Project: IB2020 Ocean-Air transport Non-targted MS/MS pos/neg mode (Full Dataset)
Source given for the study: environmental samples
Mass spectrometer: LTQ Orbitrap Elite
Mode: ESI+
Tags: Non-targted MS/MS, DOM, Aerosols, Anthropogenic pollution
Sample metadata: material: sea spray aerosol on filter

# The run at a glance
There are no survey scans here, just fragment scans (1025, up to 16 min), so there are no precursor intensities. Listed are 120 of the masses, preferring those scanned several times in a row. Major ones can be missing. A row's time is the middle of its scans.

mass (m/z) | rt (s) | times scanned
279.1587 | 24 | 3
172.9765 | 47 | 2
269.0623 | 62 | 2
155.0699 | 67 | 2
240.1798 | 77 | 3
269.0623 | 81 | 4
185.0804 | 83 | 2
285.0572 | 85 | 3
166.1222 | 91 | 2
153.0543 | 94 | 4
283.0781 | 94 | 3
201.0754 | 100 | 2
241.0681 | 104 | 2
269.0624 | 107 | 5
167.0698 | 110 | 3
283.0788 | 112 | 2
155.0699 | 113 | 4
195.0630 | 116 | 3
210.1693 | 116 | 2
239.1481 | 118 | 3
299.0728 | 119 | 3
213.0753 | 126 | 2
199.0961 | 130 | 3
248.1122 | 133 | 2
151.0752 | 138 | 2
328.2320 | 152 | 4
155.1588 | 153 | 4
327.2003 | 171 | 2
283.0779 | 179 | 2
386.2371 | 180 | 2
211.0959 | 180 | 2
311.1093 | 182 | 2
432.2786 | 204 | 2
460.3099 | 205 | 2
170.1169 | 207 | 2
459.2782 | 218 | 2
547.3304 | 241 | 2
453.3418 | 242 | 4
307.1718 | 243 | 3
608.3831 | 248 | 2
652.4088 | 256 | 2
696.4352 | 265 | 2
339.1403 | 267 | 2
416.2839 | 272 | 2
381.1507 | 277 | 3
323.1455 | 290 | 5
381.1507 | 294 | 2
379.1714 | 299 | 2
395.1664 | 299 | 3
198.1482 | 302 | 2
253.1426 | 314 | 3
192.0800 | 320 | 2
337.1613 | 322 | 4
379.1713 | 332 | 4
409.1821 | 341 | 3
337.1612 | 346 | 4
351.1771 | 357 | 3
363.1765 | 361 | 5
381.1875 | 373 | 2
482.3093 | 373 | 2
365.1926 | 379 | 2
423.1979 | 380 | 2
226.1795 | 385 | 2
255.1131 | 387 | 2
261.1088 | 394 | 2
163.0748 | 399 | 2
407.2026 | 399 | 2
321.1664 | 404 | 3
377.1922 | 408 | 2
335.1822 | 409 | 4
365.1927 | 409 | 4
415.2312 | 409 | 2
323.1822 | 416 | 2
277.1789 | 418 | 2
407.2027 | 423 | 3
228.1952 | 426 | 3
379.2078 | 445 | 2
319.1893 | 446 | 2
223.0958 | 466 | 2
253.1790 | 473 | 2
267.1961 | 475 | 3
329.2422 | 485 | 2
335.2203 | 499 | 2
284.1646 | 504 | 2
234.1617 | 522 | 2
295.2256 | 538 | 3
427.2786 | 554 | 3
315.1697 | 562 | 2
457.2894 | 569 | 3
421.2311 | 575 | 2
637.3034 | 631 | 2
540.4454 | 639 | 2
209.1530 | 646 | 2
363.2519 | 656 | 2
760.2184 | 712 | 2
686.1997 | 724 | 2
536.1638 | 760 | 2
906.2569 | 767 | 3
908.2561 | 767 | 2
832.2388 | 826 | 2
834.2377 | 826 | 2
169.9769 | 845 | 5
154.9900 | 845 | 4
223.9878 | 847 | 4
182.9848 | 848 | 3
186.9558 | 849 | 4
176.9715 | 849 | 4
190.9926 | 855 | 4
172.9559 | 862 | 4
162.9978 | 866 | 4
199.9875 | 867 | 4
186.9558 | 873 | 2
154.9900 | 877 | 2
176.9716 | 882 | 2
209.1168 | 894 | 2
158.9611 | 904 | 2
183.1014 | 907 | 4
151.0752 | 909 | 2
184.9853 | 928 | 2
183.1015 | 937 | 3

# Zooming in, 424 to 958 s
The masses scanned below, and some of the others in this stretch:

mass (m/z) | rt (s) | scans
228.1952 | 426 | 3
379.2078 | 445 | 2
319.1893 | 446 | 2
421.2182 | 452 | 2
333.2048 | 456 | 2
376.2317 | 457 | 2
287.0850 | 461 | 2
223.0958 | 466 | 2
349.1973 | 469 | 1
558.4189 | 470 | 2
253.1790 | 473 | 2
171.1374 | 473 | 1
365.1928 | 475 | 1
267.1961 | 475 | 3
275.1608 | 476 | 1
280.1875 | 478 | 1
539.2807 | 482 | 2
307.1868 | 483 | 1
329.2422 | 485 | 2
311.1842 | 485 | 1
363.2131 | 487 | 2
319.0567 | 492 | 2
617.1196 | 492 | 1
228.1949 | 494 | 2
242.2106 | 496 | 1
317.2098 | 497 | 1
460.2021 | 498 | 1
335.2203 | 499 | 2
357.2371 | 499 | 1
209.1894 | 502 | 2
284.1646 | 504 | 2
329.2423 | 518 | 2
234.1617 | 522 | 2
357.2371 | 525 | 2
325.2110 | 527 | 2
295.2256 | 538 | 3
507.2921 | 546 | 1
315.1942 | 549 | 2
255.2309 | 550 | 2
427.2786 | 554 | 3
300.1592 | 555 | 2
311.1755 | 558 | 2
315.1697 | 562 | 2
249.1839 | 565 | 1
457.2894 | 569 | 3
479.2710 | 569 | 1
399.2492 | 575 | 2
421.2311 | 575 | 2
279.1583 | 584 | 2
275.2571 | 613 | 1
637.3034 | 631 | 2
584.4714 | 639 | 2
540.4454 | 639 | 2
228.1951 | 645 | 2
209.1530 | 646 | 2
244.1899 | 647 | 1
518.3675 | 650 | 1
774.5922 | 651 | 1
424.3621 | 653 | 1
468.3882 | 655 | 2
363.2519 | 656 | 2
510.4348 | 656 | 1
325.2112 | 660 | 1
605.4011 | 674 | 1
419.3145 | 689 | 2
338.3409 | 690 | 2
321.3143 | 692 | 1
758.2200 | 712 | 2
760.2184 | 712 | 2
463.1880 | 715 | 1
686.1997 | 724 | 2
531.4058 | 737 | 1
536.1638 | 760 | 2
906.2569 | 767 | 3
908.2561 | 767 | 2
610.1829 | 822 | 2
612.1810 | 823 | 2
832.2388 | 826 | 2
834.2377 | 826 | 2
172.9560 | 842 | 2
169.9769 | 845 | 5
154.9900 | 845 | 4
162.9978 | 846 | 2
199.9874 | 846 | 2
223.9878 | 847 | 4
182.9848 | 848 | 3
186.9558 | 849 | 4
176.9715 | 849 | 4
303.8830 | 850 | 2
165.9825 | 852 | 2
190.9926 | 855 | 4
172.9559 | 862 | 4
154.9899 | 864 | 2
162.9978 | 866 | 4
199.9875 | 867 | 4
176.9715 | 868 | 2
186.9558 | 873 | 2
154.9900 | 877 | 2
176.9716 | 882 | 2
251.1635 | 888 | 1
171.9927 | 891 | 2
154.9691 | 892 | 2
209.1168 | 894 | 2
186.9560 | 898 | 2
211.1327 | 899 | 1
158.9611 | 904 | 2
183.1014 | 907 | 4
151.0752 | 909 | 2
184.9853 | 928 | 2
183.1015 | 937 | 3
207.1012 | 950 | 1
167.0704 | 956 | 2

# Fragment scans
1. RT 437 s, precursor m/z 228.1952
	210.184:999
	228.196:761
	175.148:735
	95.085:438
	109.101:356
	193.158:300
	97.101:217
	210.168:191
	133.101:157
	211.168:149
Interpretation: Ion formula C13H26NO2+; adduct and structure open. Class: Fatty Acyls.
Fragment ions:
- m/z 95.085 C7H11+
- m/z 97.101 C7H13+
- m/z 109.101 C8H13+
- m/z 133.101 C10H13+
- m/z 175.148 C13H19+
- m/z 193.158 C13H21O+
- m/z 210.184 C13H24NO+
- m/z 211.168 C13H23O2+
- m/z 228.196 C13H26NO2+ (precursor)

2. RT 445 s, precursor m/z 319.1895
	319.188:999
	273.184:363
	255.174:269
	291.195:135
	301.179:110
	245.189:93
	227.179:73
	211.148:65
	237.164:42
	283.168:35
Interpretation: Ion formula C19H27O4+; adduct and structure open.
Fragment ions:
- m/z 211.148 C16H19+
- m/z 227.179 C17H23+
- m/z 237.164 C18H21+
- m/z 245.189 C17H25O+
- m/z 255.174 C18H23O+
- m/z 273.184 C18H25O2+
- m/z 283.168 C19H23O2+
- m/z 291.195 C18H27O3+
- m/z 301.179 C19H25O3+
- m/z 319.188 C19H27O4+ (precursor)

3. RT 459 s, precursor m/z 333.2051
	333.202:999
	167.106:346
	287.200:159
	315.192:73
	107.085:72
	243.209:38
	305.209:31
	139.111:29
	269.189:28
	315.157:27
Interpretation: Formula C20H28O4, ion [M+H]+. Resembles 9-hydroxy-7-(2-hydroxypropan-2-yl)-1,4a-dimethyl-2,3,4,9,10,10a-hexahydrophenanthrene-1-carboxylic acid (C12CC(O)c3cc(C(C)(C)O)ccc3C1(C)CCCC2(C)C(=O)O) but not peak for peak; possibly an isomer. (Lipids and lipid-like molecules / Prenol lipids).
Fragment ions:
- m/z 107.085 C8H11+
- m/z 139.111 C9H15O+
- m/z 167.106 C10H15O2+
- m/z 243.209 C18H27+
- m/z 269.189 C19H25O+
- m/z 287.200 C19H27O2+
- m/z 333.202 C20H29O4+ (precursor)

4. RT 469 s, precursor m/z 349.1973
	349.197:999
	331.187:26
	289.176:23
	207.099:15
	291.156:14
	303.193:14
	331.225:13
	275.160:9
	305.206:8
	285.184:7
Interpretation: Ion formula probably C18H30NaO5+.
Fragment ions:
- m/z 275.160 C15H24NaO3+
- m/z 289.176 C16H26NaO3+
- m/z 291.156 C15H24NaO4+
- m/z 331.187 C18H28NaO4+
- m/z 349.197 C18H30NaO5+ (precursor)

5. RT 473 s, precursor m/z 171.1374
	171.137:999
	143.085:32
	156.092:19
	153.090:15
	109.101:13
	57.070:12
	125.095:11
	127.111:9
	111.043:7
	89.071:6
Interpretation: Ion formula probably C10H19O2+. May be an in-source fragment.

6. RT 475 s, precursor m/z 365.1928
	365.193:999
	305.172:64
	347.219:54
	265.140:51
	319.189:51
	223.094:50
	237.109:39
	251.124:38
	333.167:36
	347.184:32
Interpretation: Likely formula C18H30O6 ([M+Na]+, ion C18H30NaO6+).
Fragment ions:
- m/z 223.094 C10H16NaO4+
- m/z 237.109 C11H18NaO4+
- m/z 251.124 C12H20NaO4+
- m/z 265.140 C13H22NaO4+
- m/z 305.172 C18H25O4+
- m/z 365.193 C18H30NaO6+ (precursor)

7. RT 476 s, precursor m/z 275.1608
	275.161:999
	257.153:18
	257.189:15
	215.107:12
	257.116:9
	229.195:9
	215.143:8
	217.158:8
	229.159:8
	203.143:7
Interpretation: Ion formula C15H24NaO3+; adduct and structure open. This ion alone may not settle the call.

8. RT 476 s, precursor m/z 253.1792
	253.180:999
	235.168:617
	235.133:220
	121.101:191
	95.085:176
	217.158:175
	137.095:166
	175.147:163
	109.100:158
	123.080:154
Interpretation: Likely formula C15H24O3 ([M+H]+, ion C15H25O3+).
Fragment ions:
- m/z 95.085 C7H11+
- m/z 109.100 C8H13+
- m/z 121.101 C9H13+
- m/z 123.080 C8H11O+
- m/z 137.095 C9H13O+
- m/z 175.147 C13H19+
- m/z 217.158 C15H21O+
- m/z 235.168 C15H23O2+
- m/z 253.180 C15H25O3+ (precursor)
Candidates for C15H24O3 [M+H]+, with the chance of each:
- 9-(3,5-dimethylfuran-2-yl)-nonanoic acid, Cc1cc(C)c(CCCCCCCCC(=O)O)o1 (0.08)
- 3-Methyl-5-propyl-2-furanheptanoic acid, CCCc1cc(C)c(CCCCCCC(=O)O)o1 (0.04)
- something else (0.88)

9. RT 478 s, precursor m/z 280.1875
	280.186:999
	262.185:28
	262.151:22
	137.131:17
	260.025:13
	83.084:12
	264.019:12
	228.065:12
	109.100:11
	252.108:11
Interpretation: Ion formula C14H27NNaO3+; adduct and structure open. This ion alone may not settle the call.

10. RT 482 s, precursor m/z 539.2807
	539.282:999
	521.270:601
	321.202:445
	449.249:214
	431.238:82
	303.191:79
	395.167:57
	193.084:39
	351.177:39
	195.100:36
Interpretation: Likely formula C26H44O10 ([M+Na]+, ion C26H44NaO10+).
Fragment ions:
- m/z 303.191 C17H28NaO3+
- m/z 321.202 C17H30NaO4+
- m/z 351.177 C17H28NaO6+
- m/z 395.167 C18H28NaO8+
- m/z 431.238 C23H36NaO6+
- m/z 449.249 C23H38NaO7+
- m/z 521.270 C26H42NaO9+
- m/z 539.282 C26H44NaO10+ (precursor)

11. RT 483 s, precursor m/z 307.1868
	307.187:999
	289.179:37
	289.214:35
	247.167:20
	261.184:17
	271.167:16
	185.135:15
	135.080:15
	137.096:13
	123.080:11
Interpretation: Likely formula C16H28O4 ([M+Na]+, ion C16H28NaO4+). A better scan would help confirm this.
Fragment ions:
- m/z 123.080 C8H11O+
- m/z 135.080 C9H11O+
- m/z 137.096 C9H13O+
- m/z 247.167 C16H23O2+
- m/z 307.187 C16H28NaO4+ (precursor)

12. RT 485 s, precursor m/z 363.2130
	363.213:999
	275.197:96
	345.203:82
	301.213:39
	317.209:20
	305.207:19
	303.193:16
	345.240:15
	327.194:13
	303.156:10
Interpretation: Ion formula probably C19H32NaO5+.
Fragment ions:
- m/z 275.197 C16H28NaO2+
- m/z 301.213 C18H30NaO2+
- m/z 305.207 C17H30NaO3+
- m/z 345.203 C19H30NaO4+
- m/z 363.213 C19H32NaO5+ (precursor)

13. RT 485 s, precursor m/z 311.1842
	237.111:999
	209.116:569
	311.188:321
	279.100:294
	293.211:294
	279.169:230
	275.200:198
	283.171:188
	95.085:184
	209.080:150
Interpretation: Ion formula probably C17H27O5+.
Fragment ions:
- m/z 95.085 C7H11+
- m/z 209.080 C11H13O4+
- m/z 209.116 C12H17O3+
- m/z 237.111 C13H17O4+
Candidates for C17H26O5 [M+H]+, with the chance of each:
- Botrydial, CC(=O)OC1CC(C)C(C=O)C2(O)C1C(C)(C)CC2(C)C=O (0.25)
- CC(=O)CCC1(C)C(=O)CCC(CC(=O)OC(C)(C)C)C1=O (0.04)
- something else (0.71)

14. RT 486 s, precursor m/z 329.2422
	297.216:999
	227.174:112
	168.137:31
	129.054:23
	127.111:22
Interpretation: Ion formula C17H33N2O4+; adduct and structure open.
Fragment ions:
- m/z 227.174 C12H23N2O2+
- m/z 297.216 C16H29N2O3+

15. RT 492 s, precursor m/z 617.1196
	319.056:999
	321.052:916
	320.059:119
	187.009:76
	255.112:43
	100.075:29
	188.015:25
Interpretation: Not annotated.

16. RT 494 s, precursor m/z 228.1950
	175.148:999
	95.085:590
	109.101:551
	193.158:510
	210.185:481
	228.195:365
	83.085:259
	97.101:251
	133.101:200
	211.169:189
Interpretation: Ion formula C13H26NO2+; adduct and structure open. Class: Fatty Acyls.
Fragment ions:
- m/z 83.085 C6H11+
- m/z 95.085 C7H11+
- m/z 97.101 C7H13+
- m/z 109.101 C8H13+
- m/z 133.101 C10H13+
- m/z 175.148 C13H19+
- m/z 193.158 C13H21O+
- m/z 210.185 C13H24NO+
- m/z 211.169 C13H23O2+
- m/z 228.195 C13H26NO2+ (precursor)

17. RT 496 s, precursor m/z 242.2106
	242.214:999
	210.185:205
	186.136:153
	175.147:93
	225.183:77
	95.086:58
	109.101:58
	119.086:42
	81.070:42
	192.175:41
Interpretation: Precursor loses NH3 to 225.183, CH4O to 210.185. Low-mass fragments fit 109.101 C8H13+, 95.086 C7H11+.

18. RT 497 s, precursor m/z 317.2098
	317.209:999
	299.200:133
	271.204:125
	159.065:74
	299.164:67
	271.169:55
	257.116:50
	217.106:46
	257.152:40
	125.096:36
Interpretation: Ion formula C20H29O3+; adduct and structure open.
Fragment ions:
- m/z 125.096 C8H13O+
- m/z 257.152 C17H21O2+
- m/z 271.169 C18H23O2+
- m/z 271.204 C19H27O+
- m/z 299.200 C20H27O2+
- m/z 317.209 C20H29O3+ (precursor)

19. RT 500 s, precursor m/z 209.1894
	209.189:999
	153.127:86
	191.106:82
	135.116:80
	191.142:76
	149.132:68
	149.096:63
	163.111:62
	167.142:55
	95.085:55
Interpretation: Ion formula C14H25O+; adduct and structure open.
Fragment ions:
- m/z 95.085 C7H11+
- m/z 135.116 C10H15+
- m/z 149.132 C11H17+
- m/z 153.127 C10H17O+
- m/z 167.142 C11H19O+
- m/z 209.189 C14H25O+ (precursor)

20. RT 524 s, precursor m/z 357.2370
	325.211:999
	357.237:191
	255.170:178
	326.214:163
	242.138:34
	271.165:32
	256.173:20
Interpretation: Ion formula C18H33N2O5+; adduct and structure open.
Fragment ions:
- m/z 255.170 C13H23N2O3+
- m/z 325.211 C17H29N2O4+
- m/z 357.237 C18H33N2O5+ (precursor)

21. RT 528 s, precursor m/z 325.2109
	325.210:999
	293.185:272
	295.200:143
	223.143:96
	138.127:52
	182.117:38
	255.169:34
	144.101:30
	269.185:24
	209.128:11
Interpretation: Ion formula C17H29N2O4+; adduct and structure open.
Fragment ions:
- m/z 138.127 C9H16N+
- m/z 144.101 C7H14NO2+
- m/z 182.117 C10H16NO2+
- m/z 209.128 C11H17N2O2+
- m/z 223.143 C12H19N2O2+
- m/z 255.169 C13H23N2O3+
- m/z 269.185 C14H25N2O3+
- m/z 293.185 C16H25N2O3+
- m/z 295.200 C16H27N2O3+
- m/z 325.210 C17H29N2O4+ (precursor)

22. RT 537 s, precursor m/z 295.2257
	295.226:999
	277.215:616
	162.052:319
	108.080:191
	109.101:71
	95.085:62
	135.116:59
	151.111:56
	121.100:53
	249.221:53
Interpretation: Ion formula C18H31O3+; adduct and structure open.
Fragment ions:
- m/z 95.085 C7H11+
- m/z 109.101 C8H13+
- m/z 121.100 C9H13+
- m/z 135.116 C10H15+
- m/z 151.111 C10H15O+
- m/z 249.221 C17H29O+
- m/z 277.215 C18H29O2+
- m/z 295.226 C18H31O3+ (precursor)

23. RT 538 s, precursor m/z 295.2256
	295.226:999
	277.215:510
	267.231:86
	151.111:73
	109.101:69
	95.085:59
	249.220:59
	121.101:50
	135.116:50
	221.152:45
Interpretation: Likely formula C18H30O3 ([M+H]+, ion C18H31O3+).
Fragment ions:
- m/z 95.085 C7H11+
- m/z 109.101 C8H13+
- m/z 121.101 C9H13+
- m/z 135.116 C10H15+
- m/z 151.111 C10H15O+
- m/z 221.152 C14H21O2+
- m/z 249.220 C17H29O+
- m/z 267.231 C17H31O2+
- m/z 277.215 C18H29O2+
- m/z 295.226 C18H31O3+ (precursor)

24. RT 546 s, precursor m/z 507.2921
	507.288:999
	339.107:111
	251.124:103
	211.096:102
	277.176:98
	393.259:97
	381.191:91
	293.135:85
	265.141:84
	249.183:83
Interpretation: Ion formula probably C26H44NaO8+. A better scan would help confirm this.
Fragment ions:
- m/z 211.096 C11H15O4+
- m/z 249.183 C16H25O2+
- m/z 251.124 C12H20NaO4+
- m/z 265.141 C15H21O4+
- m/z 277.176 C15H26NaO3+
- m/z 293.135 C14H22NaO5+
- m/z 393.259 C21H38NaO5+
- m/z 507.288 C26H44NaO8+ (precursor)

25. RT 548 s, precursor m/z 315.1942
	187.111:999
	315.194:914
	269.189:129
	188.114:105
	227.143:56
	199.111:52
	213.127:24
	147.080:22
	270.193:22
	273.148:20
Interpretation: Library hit: 1,4a-dimethyl-9-oxo-7-propan-2-yl-3,4,10,10a-tetrahydro-2H-phenanthrene-1-carboxylic acid; C20H26O3; [M+H]+; CC1(C(=O)O)CCCC2(C)c3ccc(C(C)C)cc3C(=O)CC12. Belongs to Lipids and lipid-like molecules / Prenol lipids.
Fragment ions:
- m/z 147.080 C10H11O+
- m/z 187.111 C13H15O+
- m/z 199.111 C14H15O+
- m/z 213.127 C15H17O+
- m/z 227.143 C16H19O+
- m/z 269.189 C19H25O+
- m/z 273.148 C17H21O3+
- m/z 315.194 C20H27O3+ (precursor)

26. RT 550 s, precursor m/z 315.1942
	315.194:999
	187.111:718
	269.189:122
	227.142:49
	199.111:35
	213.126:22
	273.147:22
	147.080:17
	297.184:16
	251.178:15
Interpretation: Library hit: 1,4a-dimethyl-9-oxo-7-propan-2-yl-3,4,10,10a-tetrahydro-2H-phenanthrene-1-carboxylic acid; C20H26O3; [M+H]+; CC(C)c1ccc2c(c1)C(=O)CC1C(C)(C(=O)O)CCCC21C. Compound class: Lipids and lipid-like molecules > Prenol lipids.
Fragment ions:
- m/z 147.080 C10H11O+
- m/z 187.111 C13H15O+
- m/z 199.111 C14H15O+
- m/z 213.126 C15H17O+
- m/z 227.142 C16H19O+
- m/z 251.178 C19H23+
- m/z 269.189 C19H25O+
- m/z 273.147 C17H21O3+
- m/z 315.194 C20H27O3+ (precursor)

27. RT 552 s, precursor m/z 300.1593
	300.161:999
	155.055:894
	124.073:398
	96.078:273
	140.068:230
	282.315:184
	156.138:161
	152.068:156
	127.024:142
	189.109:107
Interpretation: Unknown.

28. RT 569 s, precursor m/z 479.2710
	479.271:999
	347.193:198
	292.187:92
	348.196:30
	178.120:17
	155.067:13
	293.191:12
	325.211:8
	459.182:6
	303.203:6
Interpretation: Likely formula C23H40N2O7 ([M+Na]+, ion C23H40N2NaO7+).
Fragment ions:
- m/z 155.067 C6H12NaO3+
- m/z 178.120 C9H17NNaO+
- m/z 292.187 C15H27NNaO3+
- m/z 347.193 C17H28N2NaO4+
- m/z 479.271 C23H40N2NaO7+ (precursor)

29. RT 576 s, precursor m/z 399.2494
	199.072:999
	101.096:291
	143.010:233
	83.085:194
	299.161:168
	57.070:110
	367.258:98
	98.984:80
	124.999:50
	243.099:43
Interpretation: Neutral formula C18H39O7P ([M+H]+); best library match Tri(butoxyethyl)phosphate, SMILES C(CC)COCCOP(=O)(OCCOCCCC)OCCOCCCC. Compound class: Organic phosphoric acids and derivatives.
Fragment ions:
- m/z 57.070 C4H9+
- m/z 83.085 C6H11+
- m/z 98.984 H4O4P+
- m/z 101.096 C6H13O+
- m/z 124.999 C2H6O4P+
- m/z 143.010 C2H8O5P+
- m/z 199.072 C6H16O5P+
- m/z 243.099 C8H20O6P+
- m/z 299.161 C12H28O6P+

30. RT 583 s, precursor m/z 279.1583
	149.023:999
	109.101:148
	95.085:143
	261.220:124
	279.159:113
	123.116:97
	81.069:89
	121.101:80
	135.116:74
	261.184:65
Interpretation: Likely formula C16H22O4 ([M+H]+, ion C16H23O4+). Class: Benzene and substituted derivatives.
Fragment ions:
- m/z 81.069 C6H9+
- m/z 95.085 C7H11+
- m/z 109.101 C8H13+
- m/z 121.101 C9H13+
- m/z 123.116 C9H15+
- m/z 135.116 C10H15+
- m/z 149.023 C8H5O3+
- m/z 279.159 C16H23O4+ (precursor)

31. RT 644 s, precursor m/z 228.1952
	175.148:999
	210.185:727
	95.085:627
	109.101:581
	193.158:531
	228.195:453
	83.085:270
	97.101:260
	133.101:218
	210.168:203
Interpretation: Ion formula C13H26NO2+; adduct and structure open. Class: Fatty Acyls.
Fragment ions:
- m/z 83.085 C6H11+
- m/z 95.085 C7H11+
- m/z 97.101 C7H13+
- m/z 109.101 C8H13+
- m/z 133.101 C10H13+
- m/z 175.148 C13H19+
- m/z 193.158 C13H21O+
- m/z 210.185 C13H24NO+
- m/z 228.195 C13H26NO2+ (precursor)

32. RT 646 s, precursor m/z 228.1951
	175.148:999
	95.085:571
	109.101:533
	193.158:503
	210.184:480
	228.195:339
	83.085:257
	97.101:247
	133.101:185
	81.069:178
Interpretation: Ion formula C13H26NO2+; adduct and structure open. Class: Fatty Acyls.
Fragment ions:
- m/z 81.069 C6H9+
- m/z 83.085 C6H11+
- m/z 95.085 C7H11+
- m/z 97.101 C7H13+
- m/z 109.101 C8H13+
- m/z 133.101 C10H13+
- m/z 175.148 C13H19+
- m/z 193.158 C13H21O+
- m/z 210.184 C13H24NO+
- m/z 228.195 C13H26NO2+ (precursor)

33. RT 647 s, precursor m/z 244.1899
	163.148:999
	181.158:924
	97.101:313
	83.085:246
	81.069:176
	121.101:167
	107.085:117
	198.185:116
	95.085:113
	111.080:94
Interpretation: Ion formula C13H26NO3+; adduct and structure open.
Fragment ions:
- m/z 81.069 C6H9+
- m/z 83.085 C6H11+
- m/z 95.085 C7H11+
- m/z 97.101 C7H13+
- m/z 107.085 C8H11+
- m/z 111.080 C7H11O+
- m/z 121.101 C9H13+
- m/z 163.148 C12H19+
- m/z 181.158 C12H21O+
- m/z 198.185 C12H24NO+

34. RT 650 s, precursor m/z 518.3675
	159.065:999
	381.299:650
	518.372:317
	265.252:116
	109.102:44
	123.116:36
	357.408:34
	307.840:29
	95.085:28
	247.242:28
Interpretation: Likely formula C27H48O8 ([M+NH4]+, ion C27H52NO8+).
Fragment ions:
- m/z 109.102 C8H13+
- m/z 159.065 C7H11O4+
- m/z 265.252 C18H33O+
- m/z 381.299 C23H41O4+
- m/z 518.372 C27H52NO8+ (precursor)
Candidates for C27H48O8 [M+NH4]+, with the chance of each:
- 2,3-diacetyloxypropyl 12-acetyloxyoctadecanoate, CCCCCCC(CCCCCCCCCCC(=O)OCC(COC(C)=O)OC(C)=O)OC(C)=O (0.45)
- 1,3-diacetyloxypropan-2-yl 12-acetyloxyoctadecanoate, CCCCCCC(CCCCCCCCCCC(=O)OC(COC(C)=O)COC(C)=O)OC(C)=O (0.07)
- CCCCCCCC(CCCCCCCCCC(=O)OCC(COC(C)=O)OC(C)=O)OC(C)=O (0.06)
- 2,3-diacetyloxypropyl 9-acetyloxyoctadecanoate, CCCCCCCCCC(CCCCCCCC(=O)OCC(COC(C)=O)OC(C)=O)OC(C)=O (0.04)
- 1,3-diacetyloxypropan-2-yl 10-acetyloxyoctadecanoate, CCCCCCCCC(CCCCCCCCC(=O)OC(COC(C)=O)COC(C)=O)OC(C)=O (0.03)
- something else (0.35)

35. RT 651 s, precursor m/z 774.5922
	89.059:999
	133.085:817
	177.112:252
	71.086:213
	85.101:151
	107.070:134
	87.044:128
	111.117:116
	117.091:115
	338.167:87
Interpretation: [M+NH4]+ of C39H80O13; a weak lead is CCCCCCCCCCCCCCCOCCOCCOCCOCCOCCOCCOCCOCCOCCOCCOCCOCCO or something close to it. Class: Organooxygen compounds.
Fragment ions:
- m/z 71.086 C5H11+
- m/z 85.101 C6H13+
- m/z 87.044 C4H7O2+
- m/z 89.059 C4H9O2+
- m/z 107.070 C4H11O3+
- m/z 111.117 C8H15+
- m/z 117.091 C6H13O2+
- m/z 133.085 C6H13O3+
- m/z 177.112 C8H17O4+

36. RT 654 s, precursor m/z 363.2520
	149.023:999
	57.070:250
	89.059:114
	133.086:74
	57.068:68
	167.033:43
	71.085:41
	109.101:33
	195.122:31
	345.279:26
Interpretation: Likely formula C22H34O4 ([M+H]+, ion C22H35O4+). Class: Benzene and substituted derivatives.
Fragment ions:
- m/z 57.070 C4H9+
- m/z 71.085 C5H11+
- m/z 149.023 C8H5O3+
- m/z 167.033 C8H7O4+
Candidates for C22H34O4 [M+H]+, with the chance of each:
- Diisoheptyl phthalate, CC(C)CCCCOC(=O)c1ccccc1C(=O)OCCCCC(C)C (0.20)
- Diheptyl phthalate, CCCCCCCOC(=O)c1ccccc1C(=O)OCCCCCCC (0.20)
- bis(2,4-dimethylpentan-3-yl) benzene-1,2-dicarboxylate, CC(C)C(OC(=O)c1ccccc1C(=O)OC(C(C)C)C(C)C)C(C)C (0.05)
- something else (0.55)

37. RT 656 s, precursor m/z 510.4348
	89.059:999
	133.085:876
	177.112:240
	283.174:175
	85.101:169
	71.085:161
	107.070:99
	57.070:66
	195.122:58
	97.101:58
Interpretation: Likely formula C27H56O7 ([M+NH4]+, ion C27H60NO7+). Class: Organooxygen compounds.
Fragment ions:
- m/z 57.070 C4H9+
- m/z 71.085 C5H11+
- m/z 85.101 C6H13+
- m/z 97.101 C7H13+
- m/z 107.070 C4H11O3+
- m/z 195.122 C8H19O5+
- m/z 283.174 C12H27O7+
Candidates for C27H56O7 [M+NH4]+, with the chance of each:
- CCCCCCCCCCCCCCCOCCOCCOCCOCCOCCOCCO (0.50)
- something else (0.50)

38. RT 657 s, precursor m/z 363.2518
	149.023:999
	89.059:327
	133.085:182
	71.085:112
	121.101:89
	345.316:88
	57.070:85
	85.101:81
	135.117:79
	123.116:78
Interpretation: Likely formula C22H34O4 ([M+H]+, ion C22H35O4+).
Fragment ions:
- m/z 57.070 C4H9+
- m/z 71.085 C5H11+
- m/z 85.101 C6H13+
- m/z 121.101 C9H13+
- m/z 123.116 C9H15+
- m/z 135.117 C10H15+
- m/z 149.023 C8H5O3+

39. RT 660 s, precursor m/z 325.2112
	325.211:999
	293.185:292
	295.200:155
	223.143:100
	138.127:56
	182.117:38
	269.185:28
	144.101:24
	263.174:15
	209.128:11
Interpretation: Ion formula C17H29N2O4+; adduct and structure open.
Fragment ions:
- m/z 138.127 C9H16N+
- m/z 144.101 C7H14NO2+
- m/z 182.117 C10H16NO2+
- m/z 223.143 C12H19N2O2+
- m/z 263.174 C15H23N2O2+
- m/z 269.185 C14H25N2O3+
- m/z 293.185 C16H25N2O3+
- m/z 295.200 C16H27N2O3+
- m/z 325.211 C17H29N2O4+ (precursor)

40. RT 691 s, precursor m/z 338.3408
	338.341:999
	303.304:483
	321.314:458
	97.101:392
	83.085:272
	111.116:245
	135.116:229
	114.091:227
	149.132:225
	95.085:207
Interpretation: C22H43NO, seen as [M+H]+: FA 22:1 amide. Belongs to fatty acid amide.
Fragment ions:
- m/z 83.085 C6H11+
- m/z 95.085 C7H11+
- m/z 97.101 C7H13+
- m/z 111.116 C8H15+
- m/z 114.091 C6H12NO+
- m/z 135.116 C10H15+
- m/z 149.132 C11H17+
- m/z 303.304 C22H39+
- m/z 321.314 C22H41O+
- m/z 338.341 C22H44NO+ (precursor)

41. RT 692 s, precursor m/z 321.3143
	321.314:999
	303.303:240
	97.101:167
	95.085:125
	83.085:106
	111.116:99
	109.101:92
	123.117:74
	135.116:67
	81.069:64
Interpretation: Appears at about the same time as scan 40, and together they fit one molecule, C22H43NO, as [M+H]+ there and [M+H-NH3]+ here. That would make the ion C22H41O+.
Fragment ions:
- m/z 81.069 C6H9+
- m/z 83.085 C6H11+
- m/z 95.085 C7H11+
- m/z 97.101 C7H13+
- m/z 109.101 C8H13+
- m/z 111.116 C8H15+
- m/z 123.117 C9H15+
- m/z 135.116 C10H15+
- m/z 303.303 C22H39+
- m/z 321.314 C22H41O+ (precursor)

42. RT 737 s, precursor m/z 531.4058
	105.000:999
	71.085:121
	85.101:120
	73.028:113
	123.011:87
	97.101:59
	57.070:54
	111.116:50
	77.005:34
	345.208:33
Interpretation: C30H58O5S, [M+H]+: CCCCCCCCCCCCOC(=O)CCSCCC(=O)OCCCCCCC(O)CCCCC or an isomer (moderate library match). The spectrum does not place double bonds or branches. Class: Organic acids and derivatives > Carboxylic acids and derivatives.
Fragment ions:
- m/z 71.085 C5H11+
- m/z 73.028 C3H5O2+
- m/z 77.005 C2H5OS+
- m/z 85.101 C6H13+
- m/z 97.101 C7H13+
- m/z 105.000 C3H5O2S+
- m/z 111.116 C8H15+
- m/z 123.011 C3H7O3S+
- m/z 345.208 C18H33O4S+

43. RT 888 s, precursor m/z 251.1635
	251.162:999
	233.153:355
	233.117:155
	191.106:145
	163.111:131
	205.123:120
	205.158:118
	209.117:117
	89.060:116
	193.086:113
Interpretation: Ion formula C15H23O3+; adduct and structure open.
Fragment ions:
- m/z 163.111 C11H15O+
- m/z 191.106 C12H15O2+
- m/z 205.158 C14H21O+
- m/z 209.117 C12H17O3+
- m/z 233.153 C15H21O2+
- m/z 251.162 C15H23O3+ (precursor)
Candidates for C15H22O3 [M+H]+, with the chance of each:
- Samboginone, (rel)-, CC1=C2C(=O)C(C(C)C)CC(O)C2(C)C(=O)CC1 (0.13)
- 1-hydroxyacoronene, CC1=CCC2(CC1=O)C(C)CC(=O)C2(O)C(C)C (0.07)
- something else (0.80)

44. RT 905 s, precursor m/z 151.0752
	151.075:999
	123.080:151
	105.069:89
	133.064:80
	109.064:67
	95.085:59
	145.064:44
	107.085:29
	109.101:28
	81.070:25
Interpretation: Ion formula C9H11O2+; adduct and structure open.
Fragment ions:
- m/z 81.070 C6H9+
- m/z 95.085 C7H11+
- m/z 105.069 C8H9+
- m/z 107.085 C8H11+
- m/z 109.064 C7H9O+
- m/z 123.080 C8H11O+
- m/z 133.064 C9H9O+
- m/z 151.075 C9H11O2+ (precursor)

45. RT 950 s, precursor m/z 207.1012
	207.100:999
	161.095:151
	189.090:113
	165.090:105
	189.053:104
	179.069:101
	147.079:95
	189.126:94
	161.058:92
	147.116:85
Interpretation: Ion formula C12H15O3+; adduct and structure open.
Fragment ions:
- m/z 147.079 C10H11O+
- m/z 161.058 C10H9O2+
- m/z 161.095 C11H13O+
- m/z 165.090 C10H13O2+
- m/z 179.069 C10H11O3+
- m/z 189.090 C12H13O2+
- m/z 207.100 C12H15O3+ (precursor)

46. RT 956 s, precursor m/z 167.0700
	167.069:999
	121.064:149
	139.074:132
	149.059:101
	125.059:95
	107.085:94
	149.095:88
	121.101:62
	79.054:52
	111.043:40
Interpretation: Ion formula C9H11O3+; adduct and structure open.
Fragment ions:
- m/z 79.054 C6H7+
- m/z 111.043 C6H7O2+
- m/z 121.064 C8H9O+
- m/z 125.059 C7H9O2+
- m/z 139.074 C8H11O2+
- m/z 149.059 C9H9O2+
- m/z 167.069 C9H11O3+ (precursor)

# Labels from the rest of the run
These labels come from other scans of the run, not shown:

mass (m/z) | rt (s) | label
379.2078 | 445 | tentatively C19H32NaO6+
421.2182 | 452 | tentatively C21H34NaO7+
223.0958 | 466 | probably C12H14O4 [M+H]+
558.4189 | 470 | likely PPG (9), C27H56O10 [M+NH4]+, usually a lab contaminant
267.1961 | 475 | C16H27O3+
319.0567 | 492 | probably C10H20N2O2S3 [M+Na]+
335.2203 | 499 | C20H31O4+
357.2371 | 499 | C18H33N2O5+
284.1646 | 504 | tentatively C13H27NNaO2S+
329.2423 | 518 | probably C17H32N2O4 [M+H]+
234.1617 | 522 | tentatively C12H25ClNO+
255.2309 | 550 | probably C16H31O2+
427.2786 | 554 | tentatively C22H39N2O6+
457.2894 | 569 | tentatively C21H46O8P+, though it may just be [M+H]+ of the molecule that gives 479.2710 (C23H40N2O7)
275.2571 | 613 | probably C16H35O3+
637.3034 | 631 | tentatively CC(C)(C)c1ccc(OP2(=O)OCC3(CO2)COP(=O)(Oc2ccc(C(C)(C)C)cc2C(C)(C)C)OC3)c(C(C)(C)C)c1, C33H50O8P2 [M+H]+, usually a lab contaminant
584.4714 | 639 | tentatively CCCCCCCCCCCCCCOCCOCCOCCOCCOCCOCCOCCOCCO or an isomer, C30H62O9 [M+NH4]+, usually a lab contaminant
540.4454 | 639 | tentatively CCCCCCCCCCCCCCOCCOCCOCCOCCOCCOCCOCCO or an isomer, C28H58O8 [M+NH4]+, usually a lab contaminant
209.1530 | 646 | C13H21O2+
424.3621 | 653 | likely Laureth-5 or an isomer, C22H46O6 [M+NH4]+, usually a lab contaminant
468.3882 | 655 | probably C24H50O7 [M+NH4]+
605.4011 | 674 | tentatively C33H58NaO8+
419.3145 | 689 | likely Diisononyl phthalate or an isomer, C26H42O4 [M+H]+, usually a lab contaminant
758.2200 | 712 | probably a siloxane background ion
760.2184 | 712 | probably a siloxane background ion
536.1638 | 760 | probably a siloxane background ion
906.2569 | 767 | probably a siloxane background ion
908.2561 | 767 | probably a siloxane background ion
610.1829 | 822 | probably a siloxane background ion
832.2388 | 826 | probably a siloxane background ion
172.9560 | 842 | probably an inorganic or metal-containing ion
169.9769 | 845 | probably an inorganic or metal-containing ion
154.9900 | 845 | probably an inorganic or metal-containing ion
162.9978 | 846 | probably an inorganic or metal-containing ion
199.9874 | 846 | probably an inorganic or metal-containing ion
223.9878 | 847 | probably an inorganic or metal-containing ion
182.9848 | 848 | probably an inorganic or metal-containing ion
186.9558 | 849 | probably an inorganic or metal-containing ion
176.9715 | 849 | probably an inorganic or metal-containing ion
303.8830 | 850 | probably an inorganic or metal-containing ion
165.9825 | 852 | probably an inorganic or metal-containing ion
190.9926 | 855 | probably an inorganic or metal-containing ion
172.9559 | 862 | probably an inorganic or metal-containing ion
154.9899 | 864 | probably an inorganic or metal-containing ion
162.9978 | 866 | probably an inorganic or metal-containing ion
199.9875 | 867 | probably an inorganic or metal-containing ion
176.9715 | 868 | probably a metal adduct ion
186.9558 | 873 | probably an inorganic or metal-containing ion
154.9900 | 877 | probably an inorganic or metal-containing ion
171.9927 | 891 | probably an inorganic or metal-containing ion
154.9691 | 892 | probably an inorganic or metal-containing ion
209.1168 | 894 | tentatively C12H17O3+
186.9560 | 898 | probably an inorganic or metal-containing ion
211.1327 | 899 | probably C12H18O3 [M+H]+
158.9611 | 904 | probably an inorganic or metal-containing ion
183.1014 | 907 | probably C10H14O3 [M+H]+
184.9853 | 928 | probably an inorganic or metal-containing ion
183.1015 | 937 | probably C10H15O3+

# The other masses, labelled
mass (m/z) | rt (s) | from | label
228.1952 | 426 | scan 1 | C13H26NO2+
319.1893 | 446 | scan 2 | C19H27O4+
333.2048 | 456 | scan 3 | tentatively 9-hydroxy-7-(2-hydroxypropan-2-yl)-1,4a-dimethyl-2,3,4,9,10,10a-hexahydrophenanthrene-1-carboxylic acid or an isomer, C20H28O4 [M+H]+
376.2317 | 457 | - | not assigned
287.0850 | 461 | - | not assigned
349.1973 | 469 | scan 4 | tentatively C18H30NaO5+
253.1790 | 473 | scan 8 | probably C15H24O3 [M+H]+
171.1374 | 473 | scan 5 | tentatively C10H19O2+
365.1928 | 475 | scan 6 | probably C18H30O6 [M+Na]+
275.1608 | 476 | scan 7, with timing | probably [M+Na]+ of the molecule that gives 253.1790 (C15H24O3)
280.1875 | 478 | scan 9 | probably C14H27NNaO3+
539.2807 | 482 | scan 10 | probably C26H44O10 [M+Na]+
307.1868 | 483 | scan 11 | probably C16H28O4 [M+Na]+
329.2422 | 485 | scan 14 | C17H33N2O4+
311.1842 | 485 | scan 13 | tentatively C17H27O5+
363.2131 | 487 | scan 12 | tentatively C19H32NaO5+
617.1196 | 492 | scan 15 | not assigned
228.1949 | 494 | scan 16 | C13H26NO2+
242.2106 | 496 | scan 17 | not assigned
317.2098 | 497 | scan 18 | C20H29O3+
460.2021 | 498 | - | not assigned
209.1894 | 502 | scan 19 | C14H25O+
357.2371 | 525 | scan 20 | C18H33N2O5+
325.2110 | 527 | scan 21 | C17H29N2O4+
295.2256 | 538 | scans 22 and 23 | probably C18H30O3 [M+H]+
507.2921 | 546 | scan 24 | tentatively C26H44NaO8+
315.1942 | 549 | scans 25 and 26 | putatively 1,4a-dimethyl-9-oxo-7-propan-2-yl-3,4,10,10a-tetrahydro-2H-phenanthrene-1-carboxylic acid, C20H26O3 [M+H]+
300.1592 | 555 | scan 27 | not assigned
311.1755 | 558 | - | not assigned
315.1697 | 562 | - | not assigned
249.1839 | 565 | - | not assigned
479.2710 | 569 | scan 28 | probably C23H40N2O7 [M+Na]+
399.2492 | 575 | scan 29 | putatively Tri(butoxyethyl)phosphate, C18H39O7P [M+H]+, usually a lab contaminant
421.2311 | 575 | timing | probably [M+Na]+ of the molecule that gives 399.2492 (putatively Tri(butoxyethyl)phosphate), usually a lab contaminant
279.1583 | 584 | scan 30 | probably C16H22O4 [M+H]+
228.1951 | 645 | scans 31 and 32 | C13H26NO2+
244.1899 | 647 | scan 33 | C13H26NO3+
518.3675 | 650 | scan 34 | probably C27H48O8 [M+NH4]+
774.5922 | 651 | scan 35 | tentatively CCCCCCCCCCCCCCCOCCOCCOCCOCCOCCOCCOCCOCCOCCOCCOCCOCCO or an isomer, C39H80O13 [M+NH4]+, usually a lab contaminant
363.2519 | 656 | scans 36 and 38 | probably C22H34O4 [M+H]+
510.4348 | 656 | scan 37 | probably C27H56O7 [M+NH4]+
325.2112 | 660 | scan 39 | C17H29N2O4+
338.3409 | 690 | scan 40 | putatively FA 22:1 amide, C22H43NO [M+H]+, usually a lab contaminant
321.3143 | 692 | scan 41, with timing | probably [M+H-NH3]+ of the molecule that gives 338.3409 (putatively FA 22:1 amide), usually a lab contaminant
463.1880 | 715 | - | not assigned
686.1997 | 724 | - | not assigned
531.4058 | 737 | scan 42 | tentatively CCCCCCCCCCCCOC(=O)CCSCCC(=O)OCCCCCCC(O)CCCCC or an isomer, C30H58O5S [M+H]+, usually a lab contaminant
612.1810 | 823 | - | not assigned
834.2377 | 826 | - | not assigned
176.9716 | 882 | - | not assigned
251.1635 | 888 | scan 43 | C15H23O3+
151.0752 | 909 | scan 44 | C9H11O2+
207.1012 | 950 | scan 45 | C12H15O3+
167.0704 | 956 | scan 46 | C9H11O3+

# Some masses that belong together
- At 473 s, 2 masses probably come from one molecule, C15H24O3: 253.1790 [M+H]+ and 275.1608 [M+Na]+.
- At 575 s, 2 masses probably come from one molecule, putatively Tri(butoxyethyl)phosphate (C18H39O7P), usually a lab contaminant: 399.2492 [M+H]+ and 421.2311 [M+Na]+.
- At 690 s, 2 masses probably come from one molecule, putatively FA 22:1 amide (C22H43NO), usually a lab contaminant: 338.3409 [M+H]+ and 321.3143 [M+H-NH3]+.